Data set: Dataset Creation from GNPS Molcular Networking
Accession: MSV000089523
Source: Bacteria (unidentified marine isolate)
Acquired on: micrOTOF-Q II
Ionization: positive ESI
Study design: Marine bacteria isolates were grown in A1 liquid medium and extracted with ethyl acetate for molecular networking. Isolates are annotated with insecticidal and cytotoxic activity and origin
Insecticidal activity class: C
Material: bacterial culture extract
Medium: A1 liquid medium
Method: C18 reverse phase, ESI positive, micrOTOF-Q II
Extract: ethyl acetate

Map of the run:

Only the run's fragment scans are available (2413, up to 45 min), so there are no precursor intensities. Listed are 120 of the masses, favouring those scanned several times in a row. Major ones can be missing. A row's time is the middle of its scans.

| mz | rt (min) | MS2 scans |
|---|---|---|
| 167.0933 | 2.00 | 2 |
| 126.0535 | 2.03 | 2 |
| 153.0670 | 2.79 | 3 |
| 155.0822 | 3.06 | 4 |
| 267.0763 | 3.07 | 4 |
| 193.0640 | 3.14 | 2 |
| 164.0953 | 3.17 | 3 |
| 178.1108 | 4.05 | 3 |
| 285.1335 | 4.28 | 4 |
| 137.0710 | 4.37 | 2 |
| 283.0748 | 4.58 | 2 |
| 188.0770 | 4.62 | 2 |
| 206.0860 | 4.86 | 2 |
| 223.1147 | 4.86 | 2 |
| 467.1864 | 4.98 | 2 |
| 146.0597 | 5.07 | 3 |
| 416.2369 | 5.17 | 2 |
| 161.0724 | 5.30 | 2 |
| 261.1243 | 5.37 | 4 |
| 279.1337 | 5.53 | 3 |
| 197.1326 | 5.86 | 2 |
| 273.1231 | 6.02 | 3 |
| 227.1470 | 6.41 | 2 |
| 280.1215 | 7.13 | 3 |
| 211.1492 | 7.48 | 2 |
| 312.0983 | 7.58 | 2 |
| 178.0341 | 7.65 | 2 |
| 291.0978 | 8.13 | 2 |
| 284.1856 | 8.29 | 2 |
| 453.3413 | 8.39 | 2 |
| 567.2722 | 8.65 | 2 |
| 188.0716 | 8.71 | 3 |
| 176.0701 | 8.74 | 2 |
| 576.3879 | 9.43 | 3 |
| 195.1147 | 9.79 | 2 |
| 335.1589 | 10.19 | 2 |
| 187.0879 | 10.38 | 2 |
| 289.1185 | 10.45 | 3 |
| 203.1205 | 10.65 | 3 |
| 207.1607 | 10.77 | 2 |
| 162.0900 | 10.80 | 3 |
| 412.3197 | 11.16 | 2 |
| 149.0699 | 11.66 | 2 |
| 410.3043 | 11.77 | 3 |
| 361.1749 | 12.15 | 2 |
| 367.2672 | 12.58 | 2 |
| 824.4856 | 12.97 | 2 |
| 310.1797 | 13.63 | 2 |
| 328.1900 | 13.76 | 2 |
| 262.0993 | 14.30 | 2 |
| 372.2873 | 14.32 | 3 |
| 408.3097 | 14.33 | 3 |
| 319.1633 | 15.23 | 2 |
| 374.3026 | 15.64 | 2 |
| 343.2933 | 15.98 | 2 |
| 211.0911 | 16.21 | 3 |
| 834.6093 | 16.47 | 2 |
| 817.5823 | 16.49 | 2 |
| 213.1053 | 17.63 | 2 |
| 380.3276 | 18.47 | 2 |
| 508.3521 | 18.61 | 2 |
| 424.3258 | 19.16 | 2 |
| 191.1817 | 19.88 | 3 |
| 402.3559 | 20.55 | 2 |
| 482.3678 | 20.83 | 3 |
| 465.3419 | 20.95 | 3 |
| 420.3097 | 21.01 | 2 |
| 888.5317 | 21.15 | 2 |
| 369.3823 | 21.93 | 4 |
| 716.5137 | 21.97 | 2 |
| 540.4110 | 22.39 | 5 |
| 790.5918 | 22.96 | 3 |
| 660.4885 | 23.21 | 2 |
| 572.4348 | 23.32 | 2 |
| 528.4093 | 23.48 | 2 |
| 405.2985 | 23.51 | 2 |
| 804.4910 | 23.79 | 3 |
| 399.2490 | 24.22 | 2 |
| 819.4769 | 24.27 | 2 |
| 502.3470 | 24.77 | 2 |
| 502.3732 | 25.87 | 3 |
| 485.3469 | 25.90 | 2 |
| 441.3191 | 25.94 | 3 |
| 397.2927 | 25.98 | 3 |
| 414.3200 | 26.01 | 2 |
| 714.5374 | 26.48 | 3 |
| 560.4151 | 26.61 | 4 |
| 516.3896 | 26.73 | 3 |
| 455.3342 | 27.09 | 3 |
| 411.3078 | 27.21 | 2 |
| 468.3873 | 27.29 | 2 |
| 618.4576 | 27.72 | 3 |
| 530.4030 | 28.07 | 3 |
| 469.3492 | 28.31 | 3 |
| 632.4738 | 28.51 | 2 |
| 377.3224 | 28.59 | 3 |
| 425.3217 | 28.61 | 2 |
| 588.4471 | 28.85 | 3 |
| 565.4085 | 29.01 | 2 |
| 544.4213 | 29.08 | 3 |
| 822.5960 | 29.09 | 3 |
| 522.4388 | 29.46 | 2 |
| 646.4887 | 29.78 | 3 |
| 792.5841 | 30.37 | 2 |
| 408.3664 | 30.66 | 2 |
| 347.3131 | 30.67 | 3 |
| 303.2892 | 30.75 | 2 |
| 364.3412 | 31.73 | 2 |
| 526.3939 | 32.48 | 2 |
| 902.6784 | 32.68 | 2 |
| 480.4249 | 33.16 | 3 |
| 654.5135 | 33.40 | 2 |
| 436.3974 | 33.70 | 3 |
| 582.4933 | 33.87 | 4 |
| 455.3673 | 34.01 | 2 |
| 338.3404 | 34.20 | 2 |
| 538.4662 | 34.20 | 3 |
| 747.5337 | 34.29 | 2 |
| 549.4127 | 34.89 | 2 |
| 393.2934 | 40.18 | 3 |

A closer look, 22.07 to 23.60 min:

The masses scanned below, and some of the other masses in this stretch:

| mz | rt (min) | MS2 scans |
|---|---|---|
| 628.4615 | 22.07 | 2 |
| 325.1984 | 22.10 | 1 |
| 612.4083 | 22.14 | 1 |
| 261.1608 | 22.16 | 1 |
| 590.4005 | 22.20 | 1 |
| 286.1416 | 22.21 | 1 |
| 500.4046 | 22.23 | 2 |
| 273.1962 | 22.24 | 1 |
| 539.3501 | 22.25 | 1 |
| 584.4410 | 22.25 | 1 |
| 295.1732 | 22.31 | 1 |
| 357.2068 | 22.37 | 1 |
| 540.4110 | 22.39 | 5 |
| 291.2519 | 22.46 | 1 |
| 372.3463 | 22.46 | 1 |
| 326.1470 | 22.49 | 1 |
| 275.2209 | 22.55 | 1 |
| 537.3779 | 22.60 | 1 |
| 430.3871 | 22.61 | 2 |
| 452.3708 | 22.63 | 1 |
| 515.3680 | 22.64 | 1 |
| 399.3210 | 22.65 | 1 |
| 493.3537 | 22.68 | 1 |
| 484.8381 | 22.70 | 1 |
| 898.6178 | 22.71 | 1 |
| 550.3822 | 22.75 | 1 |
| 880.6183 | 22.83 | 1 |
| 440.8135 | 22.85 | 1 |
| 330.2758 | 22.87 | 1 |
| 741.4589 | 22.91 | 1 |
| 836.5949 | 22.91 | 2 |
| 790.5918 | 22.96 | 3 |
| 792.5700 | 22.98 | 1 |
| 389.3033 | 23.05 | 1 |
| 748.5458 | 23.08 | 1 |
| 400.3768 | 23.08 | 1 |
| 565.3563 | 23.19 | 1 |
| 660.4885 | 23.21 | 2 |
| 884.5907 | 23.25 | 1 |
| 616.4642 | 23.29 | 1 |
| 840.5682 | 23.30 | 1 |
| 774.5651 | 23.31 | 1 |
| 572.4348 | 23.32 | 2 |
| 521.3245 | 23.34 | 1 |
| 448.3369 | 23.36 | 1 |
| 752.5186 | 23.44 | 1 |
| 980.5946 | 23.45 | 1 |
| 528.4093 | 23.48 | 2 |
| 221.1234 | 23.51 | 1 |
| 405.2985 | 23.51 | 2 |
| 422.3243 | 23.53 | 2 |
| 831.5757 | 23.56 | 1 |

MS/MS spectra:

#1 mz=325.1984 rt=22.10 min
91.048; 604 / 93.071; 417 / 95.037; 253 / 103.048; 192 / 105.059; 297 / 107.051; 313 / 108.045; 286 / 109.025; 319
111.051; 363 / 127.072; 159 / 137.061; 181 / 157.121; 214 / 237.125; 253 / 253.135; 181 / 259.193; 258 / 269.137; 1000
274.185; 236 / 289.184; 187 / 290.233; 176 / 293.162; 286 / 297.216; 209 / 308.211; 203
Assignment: Low-mass fragments fit 103.048 C3H7N2O2+, 93.071 C7H9+.

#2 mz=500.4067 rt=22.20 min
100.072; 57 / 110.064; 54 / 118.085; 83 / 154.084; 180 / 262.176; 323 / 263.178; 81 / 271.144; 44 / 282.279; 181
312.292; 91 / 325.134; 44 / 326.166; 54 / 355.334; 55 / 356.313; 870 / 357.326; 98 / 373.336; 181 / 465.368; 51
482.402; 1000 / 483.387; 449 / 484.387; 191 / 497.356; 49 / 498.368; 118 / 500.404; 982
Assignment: Low-mass fragments fit 118.085 C5H12NO2+. Tentative formulas, best first: C32H54NO3+, score 0.28.

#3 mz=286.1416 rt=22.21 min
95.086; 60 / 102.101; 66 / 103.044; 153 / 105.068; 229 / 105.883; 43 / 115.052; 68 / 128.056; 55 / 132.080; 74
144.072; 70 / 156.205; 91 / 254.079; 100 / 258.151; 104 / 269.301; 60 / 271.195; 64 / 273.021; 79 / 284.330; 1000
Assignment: Low-mass fragments fit 102.101 C4H12N3+, 95.086 C7H11+.

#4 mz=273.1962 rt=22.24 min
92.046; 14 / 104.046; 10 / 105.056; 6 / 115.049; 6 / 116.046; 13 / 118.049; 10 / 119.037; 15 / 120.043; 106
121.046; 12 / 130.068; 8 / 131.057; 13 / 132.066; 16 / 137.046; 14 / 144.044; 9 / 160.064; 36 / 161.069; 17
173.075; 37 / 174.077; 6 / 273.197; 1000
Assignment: Composition C17H25N2O+; not identified further. (p = 0.92).
Peaks:
273.197 C17H25N2O+ precursor
144.044 C9H6NO+ loss of C8H19N
120.043 C7H6NO+ loss of C10H19N
Candidates for C17H24N2O [M+H]+, with the chance of each:
2-nonyl-3H-quinazolin-4-one, CCCCCCCCCc1nc2ccccc2c(=O)[nH]1 45%
not listed 55%

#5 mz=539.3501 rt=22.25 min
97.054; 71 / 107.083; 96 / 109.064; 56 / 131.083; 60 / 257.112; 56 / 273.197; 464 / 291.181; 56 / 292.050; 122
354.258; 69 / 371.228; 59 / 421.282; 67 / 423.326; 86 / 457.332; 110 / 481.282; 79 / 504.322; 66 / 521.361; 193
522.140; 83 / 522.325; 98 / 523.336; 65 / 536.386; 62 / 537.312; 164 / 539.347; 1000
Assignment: Mass differences fit NH3 to 522.325.

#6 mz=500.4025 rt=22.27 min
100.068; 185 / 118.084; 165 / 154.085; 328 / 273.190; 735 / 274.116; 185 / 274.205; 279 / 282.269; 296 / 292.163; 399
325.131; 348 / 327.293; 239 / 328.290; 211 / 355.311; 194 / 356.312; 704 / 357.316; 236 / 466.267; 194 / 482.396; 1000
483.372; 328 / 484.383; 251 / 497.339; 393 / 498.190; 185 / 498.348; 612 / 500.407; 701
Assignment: Mass differences fit NH3 to 483.372. Low-mass fragments fit 118.084 C5H12NO2+.

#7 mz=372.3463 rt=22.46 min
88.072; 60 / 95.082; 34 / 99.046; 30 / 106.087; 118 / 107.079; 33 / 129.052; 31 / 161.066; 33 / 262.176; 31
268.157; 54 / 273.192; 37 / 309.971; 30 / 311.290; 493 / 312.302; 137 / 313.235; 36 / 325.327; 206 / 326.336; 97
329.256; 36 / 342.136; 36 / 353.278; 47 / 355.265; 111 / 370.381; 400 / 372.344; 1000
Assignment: Best ion formula, uncertain: C22H46NO3+.

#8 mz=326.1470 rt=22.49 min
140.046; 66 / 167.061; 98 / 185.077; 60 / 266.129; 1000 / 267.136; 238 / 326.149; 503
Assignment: Best ion formula, uncertain: C18H20N3O3+. (p = 0.57).
Peaks:
326.149 C18H20N3O3+ precursor
266.129 C16H16N3O+ loss of C2H4O2
167.061 C11H7N2+ loss of C7H13NO3
140.046 C5H6N3O2+ loss of C13H14O

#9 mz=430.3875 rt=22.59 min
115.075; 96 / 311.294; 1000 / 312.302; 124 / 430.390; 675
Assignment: [M]+ of C25H52NO4; a weak lead is bis(2-hydroxyethyl)-methyl-(2-octadecanoyloxyethyl)azanium, CCCCCCCCCCCCCCCCCC(=O)OCC[N+](C)(CCO)CCO or something close to it. (p = 0.61).
Peaks:
430.390 C25H52NO4+ precursor
311.294 C20H39O2+ loss of C5H13NO2
115.075 C6H11O2+

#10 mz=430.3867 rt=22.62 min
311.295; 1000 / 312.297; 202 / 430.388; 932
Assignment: [M]+ of C25H52NO4; a weak lead is bis(2-hydroxyethyl)-methyl-(2-octadecanoyloxyethyl)azanium, CCCCCCCCCCCCCCCCCC(=O)OCC[N+](C)(CCO)CCO or something close to it. (p = 0.62).
Peaks:
430.388 C25H52NO4+ precursor
311.295 C20H39O2+ loss of C5H13NO2

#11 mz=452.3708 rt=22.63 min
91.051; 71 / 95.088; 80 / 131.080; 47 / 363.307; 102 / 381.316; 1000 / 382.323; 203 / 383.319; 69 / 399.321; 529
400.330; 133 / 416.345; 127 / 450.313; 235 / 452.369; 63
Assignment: Composition C25H51NNaO4+; not identified further. This ion alone may not settle the call. (p = 0.97)

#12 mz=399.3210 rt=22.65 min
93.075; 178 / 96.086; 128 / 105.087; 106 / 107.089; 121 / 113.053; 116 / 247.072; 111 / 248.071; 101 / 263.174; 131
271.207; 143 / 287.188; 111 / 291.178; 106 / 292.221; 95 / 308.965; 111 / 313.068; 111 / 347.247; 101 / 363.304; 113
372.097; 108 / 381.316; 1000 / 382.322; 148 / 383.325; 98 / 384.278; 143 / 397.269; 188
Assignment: Best ion formula, uncertain: C27H43O2+. A better scan would help confirm this.

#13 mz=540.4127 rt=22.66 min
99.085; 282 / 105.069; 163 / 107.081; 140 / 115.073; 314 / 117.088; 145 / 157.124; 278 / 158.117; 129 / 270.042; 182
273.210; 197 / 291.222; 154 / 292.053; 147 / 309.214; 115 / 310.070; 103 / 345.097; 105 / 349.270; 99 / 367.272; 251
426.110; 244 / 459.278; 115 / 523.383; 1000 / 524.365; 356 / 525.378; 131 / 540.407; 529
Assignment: Mass differences fit NH3 to 523.383.

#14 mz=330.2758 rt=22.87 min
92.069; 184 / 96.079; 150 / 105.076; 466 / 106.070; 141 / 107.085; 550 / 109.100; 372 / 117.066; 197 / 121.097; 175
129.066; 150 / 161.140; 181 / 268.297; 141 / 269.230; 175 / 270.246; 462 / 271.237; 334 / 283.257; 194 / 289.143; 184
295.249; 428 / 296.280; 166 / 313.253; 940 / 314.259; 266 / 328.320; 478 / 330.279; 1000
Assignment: Low-mass fragments fit 92.069 C3H10NO2+.

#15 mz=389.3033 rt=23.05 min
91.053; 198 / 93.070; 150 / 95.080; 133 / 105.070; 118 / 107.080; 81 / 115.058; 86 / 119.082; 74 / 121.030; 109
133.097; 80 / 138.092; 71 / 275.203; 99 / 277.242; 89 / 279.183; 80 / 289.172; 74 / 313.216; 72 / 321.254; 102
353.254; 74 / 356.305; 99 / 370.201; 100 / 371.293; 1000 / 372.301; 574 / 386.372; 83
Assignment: Best ion formula, uncertain: C25H41O3+. (p = 0.58).
Peaks:
371.293 C25H39O2+ loss of H2O
321.254 C24H33+
105.070 C8H9+
93.070 C7H9+
91.053 C7H7+

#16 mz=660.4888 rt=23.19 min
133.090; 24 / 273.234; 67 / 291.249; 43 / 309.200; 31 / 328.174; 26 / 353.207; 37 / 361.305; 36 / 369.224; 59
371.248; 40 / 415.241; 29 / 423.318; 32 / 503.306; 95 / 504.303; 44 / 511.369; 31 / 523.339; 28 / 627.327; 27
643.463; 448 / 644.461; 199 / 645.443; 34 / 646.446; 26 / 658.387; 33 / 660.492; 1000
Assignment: Best ion formula, uncertain: C32H70NO12+. A better scan would help confirm this. (p = 0.75).
Peaks:
660.492 C32H70NO12+ precursor
644.461 C31H66NO12+ loss of CH4
643.463 C32H67O12+ loss of NH3
504.303 C21H46NO12+ loss of C11H24
503.306 C22H47O12+ loss of C10H23N
361.305 C24H41O2+
353.207 C23H29O3+
328.174 C16H26NO6+
291.249 C16H35O4+

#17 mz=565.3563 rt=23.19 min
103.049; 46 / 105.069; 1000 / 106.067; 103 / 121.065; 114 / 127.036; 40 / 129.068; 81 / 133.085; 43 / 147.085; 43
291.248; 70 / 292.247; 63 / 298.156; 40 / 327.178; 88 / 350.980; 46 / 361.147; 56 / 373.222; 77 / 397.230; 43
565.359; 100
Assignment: Unknown.

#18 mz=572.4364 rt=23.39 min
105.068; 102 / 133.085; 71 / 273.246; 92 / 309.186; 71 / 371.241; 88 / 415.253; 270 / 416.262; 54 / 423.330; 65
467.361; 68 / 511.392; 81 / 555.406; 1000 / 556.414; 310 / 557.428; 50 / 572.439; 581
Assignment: C28H62NO10+; most likely C28H58O10 as [M+NH4]+. No structure assigned. (p = 0.82). Likely class: Organooxygen compounds.
Peaks:
572.439 C28H62NO10+ precursor
555.406 C28H59O10+ loss of NH3
467.361 C24H51O8+ loss of C4H11NO2
423.330 C22H47O7+ loss of C6H15NO3
415.253 C18H39O10+ loss of C10H23N
133.085 C6H13O3+
105.068 C8H9+
Candidates for C28H58O10 [M+NH4]+, with the chance of each:
CCCCCCCCCCOCCOCCOCCOCCOCCOCCOCCOCCOCCO 49%
CC(C)CCCCCCCOCCOCCOCCOCCOCCOCCOCCOCCOCCO 4%
not listed 47%

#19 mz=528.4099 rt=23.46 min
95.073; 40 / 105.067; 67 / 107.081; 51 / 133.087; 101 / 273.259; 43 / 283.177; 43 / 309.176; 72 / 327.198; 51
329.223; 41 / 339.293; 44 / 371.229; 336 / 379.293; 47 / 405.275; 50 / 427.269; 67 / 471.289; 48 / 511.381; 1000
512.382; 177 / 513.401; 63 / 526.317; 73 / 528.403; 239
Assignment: C26H58NO9+; most likely C26H54O9 as [M+NH4]+. No structure assigned. A better scan would help confirm this. (p = 0.91).
Peaks:
528.403 C26H58NO9+ precursor
511.381 C26H55O9+ loss of NH3
371.229 C16H35O9+ loss of C10H23N
327.198 C14H31O8+
273.259 C20H33+
Candidates for C26H54O9 [M+NH4]+, with the chance of each:
CCCCCCCCCCOCCOCCOCCOCCOCCOCCOCCOCCO 43%
CC(C)CCCCCCCOCCOCCOCCOCCOCCOCCOCCOCCO 4%
CCCCCC(CCC)COCCOCCOCCOCCOCCOCCOCCOCCO 4%
not listed 49%

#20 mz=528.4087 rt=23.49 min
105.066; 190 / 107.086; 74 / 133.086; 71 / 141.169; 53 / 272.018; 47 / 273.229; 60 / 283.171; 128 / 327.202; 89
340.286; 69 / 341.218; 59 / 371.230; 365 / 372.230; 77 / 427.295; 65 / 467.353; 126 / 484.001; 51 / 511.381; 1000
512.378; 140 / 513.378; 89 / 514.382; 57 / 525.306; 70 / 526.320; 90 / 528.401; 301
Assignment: C26H58NO9+; most likely C26H54O9 as [M+NH4]+. No structure assigned. A better scan would help confirm this. (p = 0.88).
Peaks:
512.378 C25H54NO9+ loss of CH4
511.381 C26H55O9+ loss of NH3
467.353 C24H51O8+ loss of C2H7NO
371.230 C16H35O9+ loss of C10H23N
341.218 C15H33O8+ loss of C11H25NO
327.202 C14H31O8+
283.171 C12H27O7+
133.086 C6H13O3+
107.086 C8H11+
Candidates for C26H54O9 [M+NH4]+, with the chance of each:
CCCCCCCCCCOCCOCCOCCOCCOCCOCCOCCOCCO 39%
CC(C)CCCCCCCOCCOCCOCCOCCOCCOCCOCCOCCO 4%
CCCCCC(CCC)COCCOCCOCCOCCOCCOCCOCCOCCO 4%
not listed 53%

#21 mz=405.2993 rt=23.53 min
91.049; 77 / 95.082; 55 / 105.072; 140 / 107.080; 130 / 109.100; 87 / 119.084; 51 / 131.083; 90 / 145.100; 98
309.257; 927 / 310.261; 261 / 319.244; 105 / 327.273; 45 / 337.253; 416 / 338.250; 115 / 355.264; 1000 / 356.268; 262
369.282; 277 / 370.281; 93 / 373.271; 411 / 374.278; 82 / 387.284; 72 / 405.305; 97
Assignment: Composition C25H41O4+; not identified further. This ion alone may not settle the call. (p = 0.96).
Peaks:
387.284 C25H39O3+ loss of H2O
373.271 C24H37O3+ loss of CH4O
355.264 C24H35O2+
337.253 C24H33O+
309.257 C23H33+
145.100 C11H13+
119.084 C9H11+
109.100 C8H13+

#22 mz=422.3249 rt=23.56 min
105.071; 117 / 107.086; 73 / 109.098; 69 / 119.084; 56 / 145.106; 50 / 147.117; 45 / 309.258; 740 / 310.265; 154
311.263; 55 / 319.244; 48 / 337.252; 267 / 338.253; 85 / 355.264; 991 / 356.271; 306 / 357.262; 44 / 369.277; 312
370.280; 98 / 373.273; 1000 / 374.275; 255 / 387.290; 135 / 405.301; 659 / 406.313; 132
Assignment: Likely methyl (3alpha)-3-hydroxy-12-oxocholan-24-oate, COC(=O)CCC(C)C1CCC2C3CCC4CC(O)CCC4(C)C3CC(=O)C12C or a close isomer (C25H40O4, [M+NH4]+). (p = 0.87).
Peaks:
405.301 C25H41O4+ loss of NH3
387.290 C25H39O3+ loss of H2O + NH3
373.273 C24H37O3+
369.277 C25H37O2+ loss of 2 H2O + NH3
355.264 C24H35O2+
337.252 C24H33O+
319.244 C24H31+
309.258 C23H33+
147.117 C11H15+
119.084 C9H11+
107.086 C8H11+
105.071 C8H9+
Candidates for C25H40O4 [M+NH4]+, with the chance of each:
methyl (3alpha)-3-hydroxy-12-oxocholan-24-oate, COC(=O)CCC(C)C1CCC2C3CCC4CC(O)CCC4(C)C3CC(=O)C12C 34%
COC1CCC2(C)C(CCC3C2CC(=O)C2(C)C(C(C)CCC(=O)O)CCC32)C1 9%
COC(=O)CCC(C)C1CCC2C3CCC4CCCCC4(C)C3C(O)C(=O)C12C 3%
not listed 54%

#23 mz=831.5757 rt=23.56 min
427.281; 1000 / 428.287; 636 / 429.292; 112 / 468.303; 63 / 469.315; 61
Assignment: Appears at about the same time as scan 22, and together they fit one molecule, C25H40O4, as [M+NH4]+ there and [2M+Na]+ here. Likely methyl (3alpha)-3-hydroxy-12-oxocholan-24-oate, COC(=O)CCC(C)C1CCC2C3CCC4CC(O)CCC4(C)C3CC(=O)C12C or a close isomer (C25H40O4, [2M+Na]+). This ion alone may not settle the call. (p = 0.84)

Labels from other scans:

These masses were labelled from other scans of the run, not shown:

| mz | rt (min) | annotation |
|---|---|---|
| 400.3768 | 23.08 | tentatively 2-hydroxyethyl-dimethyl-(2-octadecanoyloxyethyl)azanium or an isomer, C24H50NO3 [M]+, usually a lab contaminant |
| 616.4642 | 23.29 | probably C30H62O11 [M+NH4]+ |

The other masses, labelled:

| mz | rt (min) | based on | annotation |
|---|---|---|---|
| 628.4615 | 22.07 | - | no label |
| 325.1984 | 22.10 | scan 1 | no label |
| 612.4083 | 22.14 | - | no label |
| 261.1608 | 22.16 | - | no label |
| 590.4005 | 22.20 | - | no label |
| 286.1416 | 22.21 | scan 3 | no label |
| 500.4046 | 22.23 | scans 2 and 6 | no label |
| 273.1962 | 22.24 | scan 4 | C17H25N2O+ |
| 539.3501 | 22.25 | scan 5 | no label |
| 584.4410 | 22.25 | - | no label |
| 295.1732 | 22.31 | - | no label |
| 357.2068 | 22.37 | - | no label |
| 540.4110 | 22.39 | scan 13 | no label |
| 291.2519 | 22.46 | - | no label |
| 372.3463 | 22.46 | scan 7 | tentatively C22H46NO3+ |
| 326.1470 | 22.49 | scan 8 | tentatively C18H20N3O3+ |
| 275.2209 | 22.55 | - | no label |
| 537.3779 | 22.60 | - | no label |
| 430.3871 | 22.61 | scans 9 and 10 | tentatively bis(2-hydroxyethyl)-methyl-(2-octadecanoyloxyethyl)azanium or an isomer, C25H52NO4 [M]+, usually a lab contaminant |
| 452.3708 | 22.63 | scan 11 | probably C25H51NNaO4+ |
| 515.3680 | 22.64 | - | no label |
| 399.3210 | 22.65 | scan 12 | tentatively C27H43O2+ |
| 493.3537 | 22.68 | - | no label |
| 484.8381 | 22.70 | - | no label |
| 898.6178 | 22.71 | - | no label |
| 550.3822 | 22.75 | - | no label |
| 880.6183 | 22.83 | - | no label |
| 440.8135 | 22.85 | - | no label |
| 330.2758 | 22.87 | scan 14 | no label |
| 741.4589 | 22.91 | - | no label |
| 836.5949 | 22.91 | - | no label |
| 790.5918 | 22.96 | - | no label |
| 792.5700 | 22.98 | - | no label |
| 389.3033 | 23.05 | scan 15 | tentatively C25H41O3+ |
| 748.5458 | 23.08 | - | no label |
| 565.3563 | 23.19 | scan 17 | no label |
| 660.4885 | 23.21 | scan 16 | tentatively C32H70NO12+ |
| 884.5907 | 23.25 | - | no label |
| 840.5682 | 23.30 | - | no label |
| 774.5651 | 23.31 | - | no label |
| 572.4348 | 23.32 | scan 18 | probably C28H58O10 [M+NH4]+ |
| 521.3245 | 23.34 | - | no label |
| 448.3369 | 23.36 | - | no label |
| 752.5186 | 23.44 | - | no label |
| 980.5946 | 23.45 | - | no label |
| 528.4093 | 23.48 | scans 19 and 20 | probably C26H54O9 [M+NH4]+ |
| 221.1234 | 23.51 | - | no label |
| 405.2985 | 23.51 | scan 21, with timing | probably [M+H]+ of the molecule that gives 422.3243 (C25H40O4) |
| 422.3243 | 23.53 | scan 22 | likely methyl (3alpha)-3-hydroxy-12-oxocholan-24-oate or an isomer, C25H40O4 [M+NH4]+ |
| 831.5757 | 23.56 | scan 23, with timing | probably [2M+Na]+ of the molecule that gives 422.3243 (C25H40O4) |

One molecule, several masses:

- At 23.53 min, 3 masses probably come from one molecule, likely methyl (3alpha)-3-hydroxy-12-oxocholan-24-oate or an isomer (C25H40O4): 422.3243 [M+NH4]+, 405.2985 [M+H]+ and 831.5757 [2M+Na]+.